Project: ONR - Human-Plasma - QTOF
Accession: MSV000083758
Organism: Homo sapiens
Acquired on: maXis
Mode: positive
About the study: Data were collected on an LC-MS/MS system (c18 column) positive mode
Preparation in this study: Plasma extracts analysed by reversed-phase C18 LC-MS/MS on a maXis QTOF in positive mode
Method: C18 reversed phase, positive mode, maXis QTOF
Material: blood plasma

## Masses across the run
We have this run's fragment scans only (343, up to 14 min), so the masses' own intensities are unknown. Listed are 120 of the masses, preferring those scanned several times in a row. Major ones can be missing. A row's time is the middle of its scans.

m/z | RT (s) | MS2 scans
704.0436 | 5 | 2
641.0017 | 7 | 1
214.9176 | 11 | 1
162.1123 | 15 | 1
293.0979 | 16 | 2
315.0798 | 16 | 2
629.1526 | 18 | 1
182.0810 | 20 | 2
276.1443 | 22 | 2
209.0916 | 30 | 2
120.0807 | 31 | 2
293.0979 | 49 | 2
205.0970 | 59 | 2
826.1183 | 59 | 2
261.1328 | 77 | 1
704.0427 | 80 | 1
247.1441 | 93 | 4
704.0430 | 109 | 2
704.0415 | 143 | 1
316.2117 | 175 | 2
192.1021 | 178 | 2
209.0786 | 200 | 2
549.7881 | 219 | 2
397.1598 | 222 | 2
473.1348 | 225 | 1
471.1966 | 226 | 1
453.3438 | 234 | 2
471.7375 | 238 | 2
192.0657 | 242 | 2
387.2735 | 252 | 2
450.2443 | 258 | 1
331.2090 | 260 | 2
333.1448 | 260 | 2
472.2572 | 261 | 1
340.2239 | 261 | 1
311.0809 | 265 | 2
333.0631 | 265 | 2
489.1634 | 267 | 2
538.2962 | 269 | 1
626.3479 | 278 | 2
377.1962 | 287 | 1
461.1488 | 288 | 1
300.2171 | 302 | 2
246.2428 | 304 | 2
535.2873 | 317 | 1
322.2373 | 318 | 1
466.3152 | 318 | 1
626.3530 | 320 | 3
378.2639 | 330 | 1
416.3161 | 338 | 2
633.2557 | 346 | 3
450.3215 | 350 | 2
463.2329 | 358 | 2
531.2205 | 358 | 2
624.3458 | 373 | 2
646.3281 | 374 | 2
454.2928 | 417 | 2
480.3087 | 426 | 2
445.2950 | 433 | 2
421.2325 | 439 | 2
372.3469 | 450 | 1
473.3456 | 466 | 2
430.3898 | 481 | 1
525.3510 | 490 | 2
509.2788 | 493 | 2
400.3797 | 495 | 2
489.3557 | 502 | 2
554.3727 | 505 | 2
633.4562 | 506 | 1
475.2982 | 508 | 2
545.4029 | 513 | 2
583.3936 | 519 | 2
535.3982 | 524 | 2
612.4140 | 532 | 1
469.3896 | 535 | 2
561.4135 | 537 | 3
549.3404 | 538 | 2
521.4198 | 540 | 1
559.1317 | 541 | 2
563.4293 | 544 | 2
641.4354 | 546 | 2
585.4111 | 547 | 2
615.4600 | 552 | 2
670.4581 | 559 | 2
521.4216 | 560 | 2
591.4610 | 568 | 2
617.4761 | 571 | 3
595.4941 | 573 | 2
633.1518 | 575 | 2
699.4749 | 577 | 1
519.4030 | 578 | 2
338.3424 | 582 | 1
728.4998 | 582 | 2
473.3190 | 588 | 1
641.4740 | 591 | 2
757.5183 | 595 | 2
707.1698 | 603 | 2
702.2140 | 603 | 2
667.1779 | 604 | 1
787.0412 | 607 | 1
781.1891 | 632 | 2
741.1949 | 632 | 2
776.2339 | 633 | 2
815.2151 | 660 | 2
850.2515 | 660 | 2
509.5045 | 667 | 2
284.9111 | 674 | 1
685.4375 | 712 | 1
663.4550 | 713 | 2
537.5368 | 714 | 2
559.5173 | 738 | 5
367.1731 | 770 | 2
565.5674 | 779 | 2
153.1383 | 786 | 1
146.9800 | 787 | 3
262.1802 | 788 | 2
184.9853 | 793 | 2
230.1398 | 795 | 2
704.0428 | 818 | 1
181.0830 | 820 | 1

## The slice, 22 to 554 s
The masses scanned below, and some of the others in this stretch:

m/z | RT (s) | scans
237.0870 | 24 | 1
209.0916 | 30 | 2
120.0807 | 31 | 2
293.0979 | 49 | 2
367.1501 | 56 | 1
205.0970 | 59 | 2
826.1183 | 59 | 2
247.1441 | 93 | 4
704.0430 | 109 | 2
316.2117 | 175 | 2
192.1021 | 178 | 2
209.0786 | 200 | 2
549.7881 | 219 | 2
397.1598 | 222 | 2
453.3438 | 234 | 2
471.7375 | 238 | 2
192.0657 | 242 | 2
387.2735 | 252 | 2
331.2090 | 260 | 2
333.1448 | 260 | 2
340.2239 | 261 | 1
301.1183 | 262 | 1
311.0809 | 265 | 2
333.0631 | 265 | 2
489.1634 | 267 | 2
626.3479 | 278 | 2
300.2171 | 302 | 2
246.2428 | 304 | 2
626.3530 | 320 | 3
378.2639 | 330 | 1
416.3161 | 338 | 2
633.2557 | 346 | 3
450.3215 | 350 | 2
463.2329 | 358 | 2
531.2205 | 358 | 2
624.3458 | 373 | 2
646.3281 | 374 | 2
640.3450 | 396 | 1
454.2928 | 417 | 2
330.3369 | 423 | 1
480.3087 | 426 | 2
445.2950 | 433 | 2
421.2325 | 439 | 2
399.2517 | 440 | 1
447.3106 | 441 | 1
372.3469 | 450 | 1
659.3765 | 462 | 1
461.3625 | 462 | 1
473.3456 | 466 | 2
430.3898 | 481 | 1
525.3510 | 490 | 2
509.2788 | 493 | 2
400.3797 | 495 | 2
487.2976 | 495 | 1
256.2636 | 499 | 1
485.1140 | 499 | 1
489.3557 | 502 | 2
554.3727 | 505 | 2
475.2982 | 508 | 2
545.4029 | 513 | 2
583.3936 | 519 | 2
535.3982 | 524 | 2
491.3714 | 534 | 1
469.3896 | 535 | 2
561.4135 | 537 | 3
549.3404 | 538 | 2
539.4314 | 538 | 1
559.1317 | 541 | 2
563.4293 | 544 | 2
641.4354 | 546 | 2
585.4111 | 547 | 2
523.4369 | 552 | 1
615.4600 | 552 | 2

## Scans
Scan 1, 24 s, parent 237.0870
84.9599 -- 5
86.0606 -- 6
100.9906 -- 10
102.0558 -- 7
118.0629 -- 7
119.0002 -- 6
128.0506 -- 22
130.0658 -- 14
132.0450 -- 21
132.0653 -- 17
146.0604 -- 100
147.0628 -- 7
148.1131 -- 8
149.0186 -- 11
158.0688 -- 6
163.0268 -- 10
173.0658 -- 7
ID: Likely formula C11H12N2O4 ([M+H]+, ion C11H13N2O4+). Confidence 0.92.
Fragment ions: 146.0604 = C9H8NO+ loss of C2H5NO3; 132.0653 = C5H10NO3+; 132.0450 = C8H6NO+; 130.0658 = C9H8N+; 102.0558 = C4H8NO2+; 86.0606 = C4H8NO+
Ranked candidates for C11H12N2O4 [M+H]+: 3-(3-hydroxy-2-oxo-2,3-dihydro-1H-indol-3-yl)-alanine, NC(CC1(O)C(=O)Nc2ccccc21)C(=O)O 31%; O=C(O)C1CC2c3ccccc3N(O)C2(O)N1 11%; 2-amino-3-(3,4-dihydroxyindol-3-yl)propanoic acid, NC(CC1(O)C=Nc2cccc(O)c21)C(=O)O 4%; other 54%

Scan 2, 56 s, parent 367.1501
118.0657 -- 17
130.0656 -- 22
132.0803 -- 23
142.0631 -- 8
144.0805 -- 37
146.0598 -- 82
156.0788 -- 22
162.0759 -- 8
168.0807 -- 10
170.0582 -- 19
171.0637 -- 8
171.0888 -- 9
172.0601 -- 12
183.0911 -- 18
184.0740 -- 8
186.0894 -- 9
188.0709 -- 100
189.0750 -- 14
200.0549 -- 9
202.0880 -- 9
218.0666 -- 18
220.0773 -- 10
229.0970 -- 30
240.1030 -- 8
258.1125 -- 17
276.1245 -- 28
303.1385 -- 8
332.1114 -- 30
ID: C17H22N2O7, [M+H]+: 1-beta-D-Glucopyranosyl-L-tryptophan or an isomer (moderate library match). NC(Cc1cn(C2OC(CO)C(O)C(O)C2O)c2ccccc12)C(=O)O.
Fragment ions: 332.1114 = C17H18NO6+ loss of H2O + NH3; 258.1125 = C15H16NO3+; 240.1030 = C15H14NO2+; 229.0970 = C13H13N2O2+; 218.0666 = C8H12NO6+; 188.0709 = C11H10NO2+; 183.0911 = C12H11N2+; 172.0601 = C7H10NO4+; 170.0582 = C8H10O4+•; 168.0807 = C12H10N+; 146.0598 = C9H8NO+; 144.0805 = C10H10N+; 132.0803 = C9H10N+; 130.0656 = C9H8N+; 118.0657 = C8H8N+

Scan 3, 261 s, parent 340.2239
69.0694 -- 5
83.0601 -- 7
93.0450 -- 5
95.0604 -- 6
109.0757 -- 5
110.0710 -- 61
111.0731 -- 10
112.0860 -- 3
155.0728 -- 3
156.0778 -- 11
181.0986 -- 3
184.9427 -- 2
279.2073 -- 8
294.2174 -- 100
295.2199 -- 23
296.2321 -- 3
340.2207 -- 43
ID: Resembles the [M+H]+ spectrum of a known compound (CCCCCCCC(C)NC(Cc1cnc[nH]1)C(=O)O, m/z 282.2176); the precursor differs by +C2H2O2. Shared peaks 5, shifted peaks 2. That gives C17H29N3O4 ([M+H]+). The link is tentative.
Fragment ions: 340.2207 = C17H30N3O4+ (precursor); 296.2321 = C16H30N3O2+ loss of CO2; 294.2174 = C16H28N3O2+ loss of CH2O2; 112.0860 = C5H10N3+; 110.0710 = C5H8N3+; 95.0604 = C5H7N2+; 93.0450 = C5H5N2+; 83.0601 = C4H7N2+

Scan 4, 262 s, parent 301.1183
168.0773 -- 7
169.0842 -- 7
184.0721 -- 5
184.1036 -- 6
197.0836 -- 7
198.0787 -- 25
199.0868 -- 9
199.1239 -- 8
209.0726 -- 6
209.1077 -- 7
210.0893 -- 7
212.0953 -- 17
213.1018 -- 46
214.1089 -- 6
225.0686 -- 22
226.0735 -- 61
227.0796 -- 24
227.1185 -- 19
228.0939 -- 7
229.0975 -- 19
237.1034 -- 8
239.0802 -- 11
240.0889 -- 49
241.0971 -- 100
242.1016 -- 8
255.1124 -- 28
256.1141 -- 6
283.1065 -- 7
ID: Likely formula C16H16N2O4 ([M+H]+, ion C16H17N2O4+). Confidence 0.77.
Fragment ions: 283.1065 = C16H15N2O3+ loss of H2O; 255.1124 = C15H15N2O2+ loss of CH2O2; 241.0971 = C14H13N2O2+ loss of C2H4O2; 240.0889 = C14H12N2O2+•; 229.0975 = C13H13N2O2+ loss of C3H4O2; 227.1185 = C14H15N2O+ loss of C2H2O3; 226.0735 = C13H10N2O2+•; 213.1018 = C13H13N2O+ loss of C3H4O3; 212.0953 = C13H12N2O+•; 209.1077 = C14H13N2+ loss of C2H4O4; 199.1239 = C13H15N2+; 199.0868 = C12H11N2O+; 198.0787 = C12H10N2O+•

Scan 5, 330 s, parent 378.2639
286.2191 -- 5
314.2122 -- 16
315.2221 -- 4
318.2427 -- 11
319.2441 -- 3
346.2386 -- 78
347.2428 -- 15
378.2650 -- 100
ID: Likely formula C22H35NO4 ([M+H]+, ion C22H36NO4+). Confidence 0.99.
Fragment ions: 378.2650 = C22H36NO4+ (precursor); 346.2386 = C21H32NO3+ loss of CH4O; 318.2427 = C20H32NO2+ loss of C2H4O2; 314.2122 = C20H28NO2+
Ranked candidates for C22H35NO4 [M+H]+: CCN1CC2CCC(OC)C34C2CC(C13)C1(O)CC(OC)C2CC4C1C2O 21%; other 79%

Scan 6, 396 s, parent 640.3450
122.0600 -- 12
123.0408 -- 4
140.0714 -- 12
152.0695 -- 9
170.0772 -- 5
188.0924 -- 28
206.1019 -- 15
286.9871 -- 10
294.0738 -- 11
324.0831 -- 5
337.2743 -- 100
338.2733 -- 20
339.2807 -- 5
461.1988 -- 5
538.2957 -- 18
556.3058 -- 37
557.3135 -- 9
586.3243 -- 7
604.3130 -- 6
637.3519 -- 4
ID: Likely formula C29H54NO12P ([M+H]+, ion C29H55NO12P+). Confidence 0.95.
Fragment ions: 556.3058 = C28H47NO8P+; 337.2743 = C21H37O3+; 324.0831 = C11H19NO8P+; 294.0738 = C10H17NO7P+; 206.1019 = C8H16NO5+; 188.0924 = C8H14NO4+; 140.0714 = C7H10NO2+; 122.0600 = C7H8NO+
Ranked candidates for C29H54NO12P [M+H]+: CCCCCC=CCC=CCCCCCCCC(=O)OCC(O)COP(=O)(O)OCCNCC1(O)OCC(O)C(O)C1O 44%; CCCCCC=CCC=CCCCCCCCC(=O)OC(CO)COP(=O)(O)OCCNCC1(O)OCC(O)C(O)C1O 27%; Hexosyl LPE 18:2, CCCCCC=CCC=CCCCCCCCC(=O)OC(CO)COP(=O)(O)OCCNC1OC(CO)C(O)C(O)C1O 6%; other 23%

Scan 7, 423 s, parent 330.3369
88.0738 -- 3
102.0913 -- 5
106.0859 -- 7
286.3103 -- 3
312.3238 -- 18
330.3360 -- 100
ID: Likely formula C20H43NO2 ([M+H]+, ion C20H44NO2+).

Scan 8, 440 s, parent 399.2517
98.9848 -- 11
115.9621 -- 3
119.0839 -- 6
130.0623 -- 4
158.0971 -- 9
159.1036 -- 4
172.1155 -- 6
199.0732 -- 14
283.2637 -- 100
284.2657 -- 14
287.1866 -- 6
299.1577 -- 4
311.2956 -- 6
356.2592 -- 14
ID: Ion formula probably C18H40O7P+. Much of the strong signal is not assigned to this ion.

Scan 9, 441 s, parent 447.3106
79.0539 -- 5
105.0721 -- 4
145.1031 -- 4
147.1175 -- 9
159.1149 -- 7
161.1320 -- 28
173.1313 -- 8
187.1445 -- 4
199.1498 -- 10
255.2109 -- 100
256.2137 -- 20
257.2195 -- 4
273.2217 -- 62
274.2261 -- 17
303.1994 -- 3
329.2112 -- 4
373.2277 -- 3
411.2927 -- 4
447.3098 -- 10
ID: Fragments with one fitting formula: 161.1320 C12H17+, 147.1175 C11H15+. Formula: undetermined. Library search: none.

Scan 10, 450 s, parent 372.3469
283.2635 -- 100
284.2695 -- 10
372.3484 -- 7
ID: Ion formula C22H46NO3+; adduct and structure open. Confidence 0.99.
Fragment ions: 372.3484 = C22H46NO3+ (precursor); 283.2635 = C18H35O2+ loss of C4H11NO

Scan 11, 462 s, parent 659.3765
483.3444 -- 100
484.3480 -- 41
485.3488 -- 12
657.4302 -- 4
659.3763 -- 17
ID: Likely formula C35H56O10 ([M+Na]+, ion C35H56NaO10+). Confidence 0.98.
Fragment ions: 659.3763 = C35H56NaO10+ (precursor); 483.3444 = C29H48NaO4+

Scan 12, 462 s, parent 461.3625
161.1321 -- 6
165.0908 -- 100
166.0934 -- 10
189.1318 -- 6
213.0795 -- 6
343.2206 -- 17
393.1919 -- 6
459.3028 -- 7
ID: Ion formula probably C29H49O4+. Confidence 0.72.
Fragment ions: 165.0908 = C10H13O2+; 161.1321 = C12H17+
Ranked candidates for C29H48O4 [M+H]+: 13'-carboxy-alpha-tocopherol, Cc1c(C)c2c(c(C)c1O)CCC(C)(CCCC(C)CCCC(C)CCCC(C)C(=O)O)O2 42%; other 58%

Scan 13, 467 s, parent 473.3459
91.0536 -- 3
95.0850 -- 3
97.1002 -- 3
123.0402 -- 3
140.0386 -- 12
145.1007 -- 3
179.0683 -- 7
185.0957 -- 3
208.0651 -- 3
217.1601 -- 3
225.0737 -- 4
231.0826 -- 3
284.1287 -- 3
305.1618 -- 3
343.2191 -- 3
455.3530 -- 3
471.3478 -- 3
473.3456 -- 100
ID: Fragments with one fitting formula: 145.1007 C11H13+, 95.0850 C7H11+, 91.0536 C7H7+. Formula: undetermined. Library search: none.

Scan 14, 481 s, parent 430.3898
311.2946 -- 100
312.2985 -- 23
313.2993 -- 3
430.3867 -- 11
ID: Tentatively bis(2-hydroxyethyl)-methyl-(2-octadecanoyloxyethyl)azanium, CCCCCCCCCCCCCCCCCC(=O)OCC[N+](C)(CCO)CCO or a related isomer (C25H52NO4, [M]+). Confidence 0.62.
Fragment ions: 430.3867 = C25H52NO4+ (precursor); 311.2946 = C20H39O2+

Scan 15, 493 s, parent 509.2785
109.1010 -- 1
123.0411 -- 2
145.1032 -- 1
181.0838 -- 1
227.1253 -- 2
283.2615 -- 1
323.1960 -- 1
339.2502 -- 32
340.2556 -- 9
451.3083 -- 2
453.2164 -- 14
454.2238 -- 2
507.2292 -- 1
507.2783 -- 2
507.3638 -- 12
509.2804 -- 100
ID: Ion formula probably C29H43NaO4P+. This ion alone may not settle the call.

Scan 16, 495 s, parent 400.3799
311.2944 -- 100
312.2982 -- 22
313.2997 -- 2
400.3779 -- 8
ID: Tentatively 2-hydroxyethyl-dimethyl-(2-octadecanoyloxyethyl)azanium, CCCCCCCCCCCCCCCCCC(=O)OCC[N+](C)(C)CCO or a related isomer (C24H50NO3, [M]+). Confidence 0.59.
Fragment ions: 400.3779 = C24H50NO3+ (precursor); 311.2944 = C20H39O2+ loss of C4H11NO

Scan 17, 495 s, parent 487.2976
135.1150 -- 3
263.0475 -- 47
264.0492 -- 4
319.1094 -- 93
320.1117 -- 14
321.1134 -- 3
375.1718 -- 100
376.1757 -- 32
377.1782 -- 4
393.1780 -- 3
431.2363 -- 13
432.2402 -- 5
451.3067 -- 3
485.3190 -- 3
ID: Tentatively CC(C)(C)c1cc2c(c(C(C)(C)C)c1)OP(=O)(O)Oc1c(cc(C(C)(C)C)cc1C(C)(C)C)C2 (C29H43O4P, [M+H]+). Confidence 0.52.
Fragment ions: 431.2363 = C25H36O4P+ loss of C4H8; 375.1718 = C21H28O4P+; 319.1094 = C17H20O4P+; 263.0475 = C13H12O4P+
Ranked candidates for C29H43O4P [M+H]+: CC(C)(C)c1cc2c(c(C(C)(C)C)c1)OP(=O)(O)Oc1c(cc(C(C)(C)C)cc1C(C)(C)C)C2 52%; CC(C)(C)c1ccc2c(C(C)(C)C)c1Cc1c(C(C)(C)C)ccc(c1C(C)(C)C)OP(=O)(O)O2 4%; COP1(=O)Oc2c(cc(C(C)(C)C)cc2C(C)(C)C)-c2cc(C(C)(C)C)cc(C(C)(C)C)c2O1 4%; CC(C)(C)c1cc2c(c(C(C)(C)C)c1)Cc1c(cc(C(C)(C)C)cc1C(C)(C)C)OP(=O)(O)O2 4%; other 36%

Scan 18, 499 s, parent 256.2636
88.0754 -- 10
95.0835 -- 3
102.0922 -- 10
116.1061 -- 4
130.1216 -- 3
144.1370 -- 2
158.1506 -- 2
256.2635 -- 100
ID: Tentatively amylamine-C11:0, CCCCCCCCCCC(=O)NCCCCC or a related isomer (C16H33NO, [M+H]+). This scan alone may not settle the call. Confidence 0.69.
Fragment ions: 256.2635 = C16H34NO+ (precursor); 116.1061 = C6H14NO+; 102.0922 = C5H12NO+; 88.0754 = C4H10NO+

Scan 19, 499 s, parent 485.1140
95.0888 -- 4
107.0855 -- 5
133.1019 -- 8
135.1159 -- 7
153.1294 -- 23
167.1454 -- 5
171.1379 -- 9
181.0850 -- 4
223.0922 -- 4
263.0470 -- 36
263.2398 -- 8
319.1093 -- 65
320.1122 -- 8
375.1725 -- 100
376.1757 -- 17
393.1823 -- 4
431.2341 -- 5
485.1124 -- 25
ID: Fragments with one fitting formula: 171.1379 C10H19O2+, 133.1019 C10H13+, 107.0855 C8H11+. Formula: undetermined. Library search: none.

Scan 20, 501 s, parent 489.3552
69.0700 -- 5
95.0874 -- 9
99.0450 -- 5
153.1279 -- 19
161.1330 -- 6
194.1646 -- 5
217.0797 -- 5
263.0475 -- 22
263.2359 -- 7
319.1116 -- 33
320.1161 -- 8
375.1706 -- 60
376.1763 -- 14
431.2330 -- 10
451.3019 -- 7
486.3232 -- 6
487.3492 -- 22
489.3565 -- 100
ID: Fragments with one fitting formula: 161.1330 C12H17+, 153.1279 C10H17O+, 69.0700 C5H9+. Formula: undetermined. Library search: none.

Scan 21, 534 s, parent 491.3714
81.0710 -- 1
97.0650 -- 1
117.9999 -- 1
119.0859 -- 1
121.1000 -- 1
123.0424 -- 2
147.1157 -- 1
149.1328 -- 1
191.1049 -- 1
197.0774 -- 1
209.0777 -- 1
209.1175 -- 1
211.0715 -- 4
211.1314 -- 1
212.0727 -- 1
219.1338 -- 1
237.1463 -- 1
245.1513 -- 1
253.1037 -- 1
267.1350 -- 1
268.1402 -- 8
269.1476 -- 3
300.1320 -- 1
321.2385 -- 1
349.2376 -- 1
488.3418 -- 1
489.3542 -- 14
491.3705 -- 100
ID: Ion formula probably C30H51O5+. This scan alone may not settle the call.

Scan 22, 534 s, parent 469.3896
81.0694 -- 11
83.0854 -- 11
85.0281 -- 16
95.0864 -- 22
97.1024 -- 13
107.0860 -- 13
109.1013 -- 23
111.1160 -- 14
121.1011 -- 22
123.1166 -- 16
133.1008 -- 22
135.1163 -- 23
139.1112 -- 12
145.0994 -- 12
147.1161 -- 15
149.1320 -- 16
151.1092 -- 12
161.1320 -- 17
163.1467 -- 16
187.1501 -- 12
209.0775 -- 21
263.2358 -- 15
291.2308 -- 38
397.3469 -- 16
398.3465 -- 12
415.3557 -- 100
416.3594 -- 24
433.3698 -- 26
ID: Ion formula probably C28H53O5+. Confidence 0.71.
Fragment ions: 415.3557 = C28H47O2+ loss of 3 H2O; 397.3469 = C28H45O+; 263.2358 = C18H31O+; 161.1320 = C12H17+; 149.1320 = C11H17+; 147.1161 = C11H15+; 139.1112 = C9H15O+; 135.1163 = C10H15+; 133.1008 = C10H13+; 123.1166 = C9H15+; 121.1011 = C9H13+; 111.1160 = C8H15+; 109.1013 = C8H13+; 107.0860 = C8H11+; 95.0864 = C7H11+; 85.0281 = C4H5O2+; 83.0854 = C6H11+; 81.0694 = C6H9+

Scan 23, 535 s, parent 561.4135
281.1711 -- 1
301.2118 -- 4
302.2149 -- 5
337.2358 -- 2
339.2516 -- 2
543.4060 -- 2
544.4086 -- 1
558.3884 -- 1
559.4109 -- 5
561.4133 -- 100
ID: Ion formula probably C34H57O6+. This scan alone may not settle the call.

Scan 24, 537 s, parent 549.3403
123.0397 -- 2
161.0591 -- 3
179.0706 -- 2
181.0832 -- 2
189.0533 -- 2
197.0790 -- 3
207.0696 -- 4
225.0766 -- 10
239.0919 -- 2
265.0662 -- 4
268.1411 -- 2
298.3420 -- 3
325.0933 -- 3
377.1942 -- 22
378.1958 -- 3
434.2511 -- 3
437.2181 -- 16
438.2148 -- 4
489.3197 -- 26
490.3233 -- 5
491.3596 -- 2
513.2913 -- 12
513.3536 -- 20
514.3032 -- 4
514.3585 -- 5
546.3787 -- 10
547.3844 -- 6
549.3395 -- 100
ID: Losses from the precursor: H2O + NH3 to 514.3032, C2H4O2 to 489.3197. Formula: undetermined. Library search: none.

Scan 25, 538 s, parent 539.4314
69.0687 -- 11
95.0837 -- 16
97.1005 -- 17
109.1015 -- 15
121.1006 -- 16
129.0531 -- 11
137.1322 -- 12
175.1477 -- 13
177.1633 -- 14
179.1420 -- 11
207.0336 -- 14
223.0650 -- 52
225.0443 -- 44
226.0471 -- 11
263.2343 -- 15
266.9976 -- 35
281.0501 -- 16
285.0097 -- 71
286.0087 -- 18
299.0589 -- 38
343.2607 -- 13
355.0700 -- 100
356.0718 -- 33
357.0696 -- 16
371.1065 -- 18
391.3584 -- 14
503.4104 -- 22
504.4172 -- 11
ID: Losses from the precursor: 2 H2O to 503.4104. Fragments with one fitting formula: 137.1322 C10H17+, 121.1006 C9H13+, 109.1015 C8H13+, 97.1005 C7H13+. Formula: undetermined. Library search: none.

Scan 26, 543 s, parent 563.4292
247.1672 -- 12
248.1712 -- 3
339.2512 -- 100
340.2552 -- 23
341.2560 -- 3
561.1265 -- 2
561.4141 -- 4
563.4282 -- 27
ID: Ion formula probably C32H60NaO6+. Confidence 0.59.
Fragment ions: 563.4282 = C32H60NaO6+ (precursor); 247.1672 = C14H24NaO2+

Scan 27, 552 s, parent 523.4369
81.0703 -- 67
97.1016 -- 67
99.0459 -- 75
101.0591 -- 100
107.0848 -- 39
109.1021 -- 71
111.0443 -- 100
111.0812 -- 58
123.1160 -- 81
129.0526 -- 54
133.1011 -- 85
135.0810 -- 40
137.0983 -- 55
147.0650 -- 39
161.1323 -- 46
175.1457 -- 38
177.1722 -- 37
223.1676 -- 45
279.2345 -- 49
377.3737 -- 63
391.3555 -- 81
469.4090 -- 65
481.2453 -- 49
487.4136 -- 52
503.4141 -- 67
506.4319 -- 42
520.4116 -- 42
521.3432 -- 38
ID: Ion formula probably C32H59O5+. This scan alone may not settle the call.

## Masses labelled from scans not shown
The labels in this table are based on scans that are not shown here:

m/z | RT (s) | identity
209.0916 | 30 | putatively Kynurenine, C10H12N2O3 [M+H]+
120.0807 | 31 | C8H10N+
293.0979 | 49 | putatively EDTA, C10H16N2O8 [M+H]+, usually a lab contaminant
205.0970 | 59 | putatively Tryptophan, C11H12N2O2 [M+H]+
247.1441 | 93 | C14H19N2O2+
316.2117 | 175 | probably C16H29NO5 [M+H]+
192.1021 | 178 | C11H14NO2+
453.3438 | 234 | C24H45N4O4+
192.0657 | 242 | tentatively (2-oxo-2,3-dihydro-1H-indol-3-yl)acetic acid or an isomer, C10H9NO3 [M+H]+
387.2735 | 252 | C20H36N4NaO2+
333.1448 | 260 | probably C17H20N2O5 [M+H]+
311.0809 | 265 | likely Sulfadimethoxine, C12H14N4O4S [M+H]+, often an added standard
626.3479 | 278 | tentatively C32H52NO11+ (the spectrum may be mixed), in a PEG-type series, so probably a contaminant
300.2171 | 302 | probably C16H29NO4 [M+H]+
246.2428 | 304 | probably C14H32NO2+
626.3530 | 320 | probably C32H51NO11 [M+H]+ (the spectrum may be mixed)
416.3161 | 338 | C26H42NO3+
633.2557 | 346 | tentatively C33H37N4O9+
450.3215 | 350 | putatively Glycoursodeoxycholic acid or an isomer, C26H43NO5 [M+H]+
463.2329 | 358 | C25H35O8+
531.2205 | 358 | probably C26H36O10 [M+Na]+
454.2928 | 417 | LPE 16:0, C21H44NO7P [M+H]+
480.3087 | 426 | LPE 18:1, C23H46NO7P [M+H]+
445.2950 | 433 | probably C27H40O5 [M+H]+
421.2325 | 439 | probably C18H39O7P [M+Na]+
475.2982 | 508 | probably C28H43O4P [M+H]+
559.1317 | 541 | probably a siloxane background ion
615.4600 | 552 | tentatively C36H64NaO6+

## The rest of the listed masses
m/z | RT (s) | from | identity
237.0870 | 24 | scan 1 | probably C11H12N2O4 [M+H]+
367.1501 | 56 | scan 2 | tentatively 1-beta-D-Glucopyranosyl-L-tryptophan or an isomer, C17H22N2O7 [M+H]+
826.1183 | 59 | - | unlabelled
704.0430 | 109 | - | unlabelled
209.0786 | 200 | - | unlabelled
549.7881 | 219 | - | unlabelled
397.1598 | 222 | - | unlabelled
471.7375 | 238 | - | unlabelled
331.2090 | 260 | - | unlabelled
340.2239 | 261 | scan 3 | probably C17H29N3O4 [M+H]+
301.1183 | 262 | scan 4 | probably C16H16N2O4 [M+H]+
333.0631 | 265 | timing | probably [M+Na]+ of the molecule that gives 311.0809 (likely Sulfadimethoxine), often an added standard
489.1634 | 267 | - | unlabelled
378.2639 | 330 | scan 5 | probably C22H35NO4 [M+H]+
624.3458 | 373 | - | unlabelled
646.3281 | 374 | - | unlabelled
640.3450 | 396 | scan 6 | probably C29H54NO12P [M+H]+
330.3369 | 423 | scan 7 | probably C20H43NO2 [M+H]+
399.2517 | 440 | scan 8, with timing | probably [M+H]+ of the molecule that gives 421.2325 (C18H39O7P)
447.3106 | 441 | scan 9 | unlabelled
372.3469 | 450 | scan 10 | C22H46NO3+
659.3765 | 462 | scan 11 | probably C35H56O10 [M+Na]+
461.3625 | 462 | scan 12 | tentatively C29H49O4+
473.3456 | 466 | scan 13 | unlabelled
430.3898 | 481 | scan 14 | tentatively bis(2-hydroxyethyl)-methyl-(2-octadecanoyloxyethyl)azanium or an isomer, C25H52NO4 [M]+, usually a lab contaminant
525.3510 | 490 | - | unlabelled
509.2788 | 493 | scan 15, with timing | probably [M+Na]+ of the molecule that gives 487.2976 (C29H43O4P), usually a lab contaminant
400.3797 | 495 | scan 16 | tentatively 2-hydroxyethyl-dimethyl-(2-octadecanoyloxyethyl)azanium or an isomer, C24H50NO3 [M]+, usually a lab contaminant
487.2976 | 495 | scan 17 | tentatively CC(C)(C)c1cc2c(c(C(C)(C)C)c1)OP(=O)(O)Oc1c(cc(C(C)(C)C)cc1C(C)(C)C)C2, C29H43O4P [M+H]+, usually a lab contaminant
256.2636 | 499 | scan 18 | tentatively amylamine-C11:0 or an isomer, C16H33NO [M+H]+
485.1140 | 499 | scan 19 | unlabelled
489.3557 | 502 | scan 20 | unlabelled
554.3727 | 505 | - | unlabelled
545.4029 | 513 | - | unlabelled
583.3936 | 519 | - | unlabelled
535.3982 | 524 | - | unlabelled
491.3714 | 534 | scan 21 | tentatively C30H51O5+
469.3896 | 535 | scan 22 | tentatively C28H53O5+
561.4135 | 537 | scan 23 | tentatively C34H57O6+
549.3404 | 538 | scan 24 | unlabelled
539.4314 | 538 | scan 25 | unlabelled
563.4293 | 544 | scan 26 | tentatively C32H60NaO6+
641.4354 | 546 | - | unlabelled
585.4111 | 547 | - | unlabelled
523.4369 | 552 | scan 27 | tentatively C32H59O5+

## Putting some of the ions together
- At 265 s, 2 masses probably come from one molecule, likely Sulfadimethoxine (C12H14N4O4S), often an added standard: 311.0809 [M+H]+ and 333.0631 [M+Na]+.
- At 439 s, 2 masses probably come from one molecule, C18H39O7P: 421.2325 [M+Na]+ and 399.2517 [M+H]+.
- At 495 s, 2 masses probably come from one molecule, tentatively CC(C)(C)c1cc2c(c(C(C)(C)C)c1)OP(=O)(O)Oc1c(cc(C(C)(C)C)cc1C(C)(C)C)C2 (C29H43O4P), usually a lab contaminant: 487.2976 [M+H]+ and 509.2788 [M+Na]+.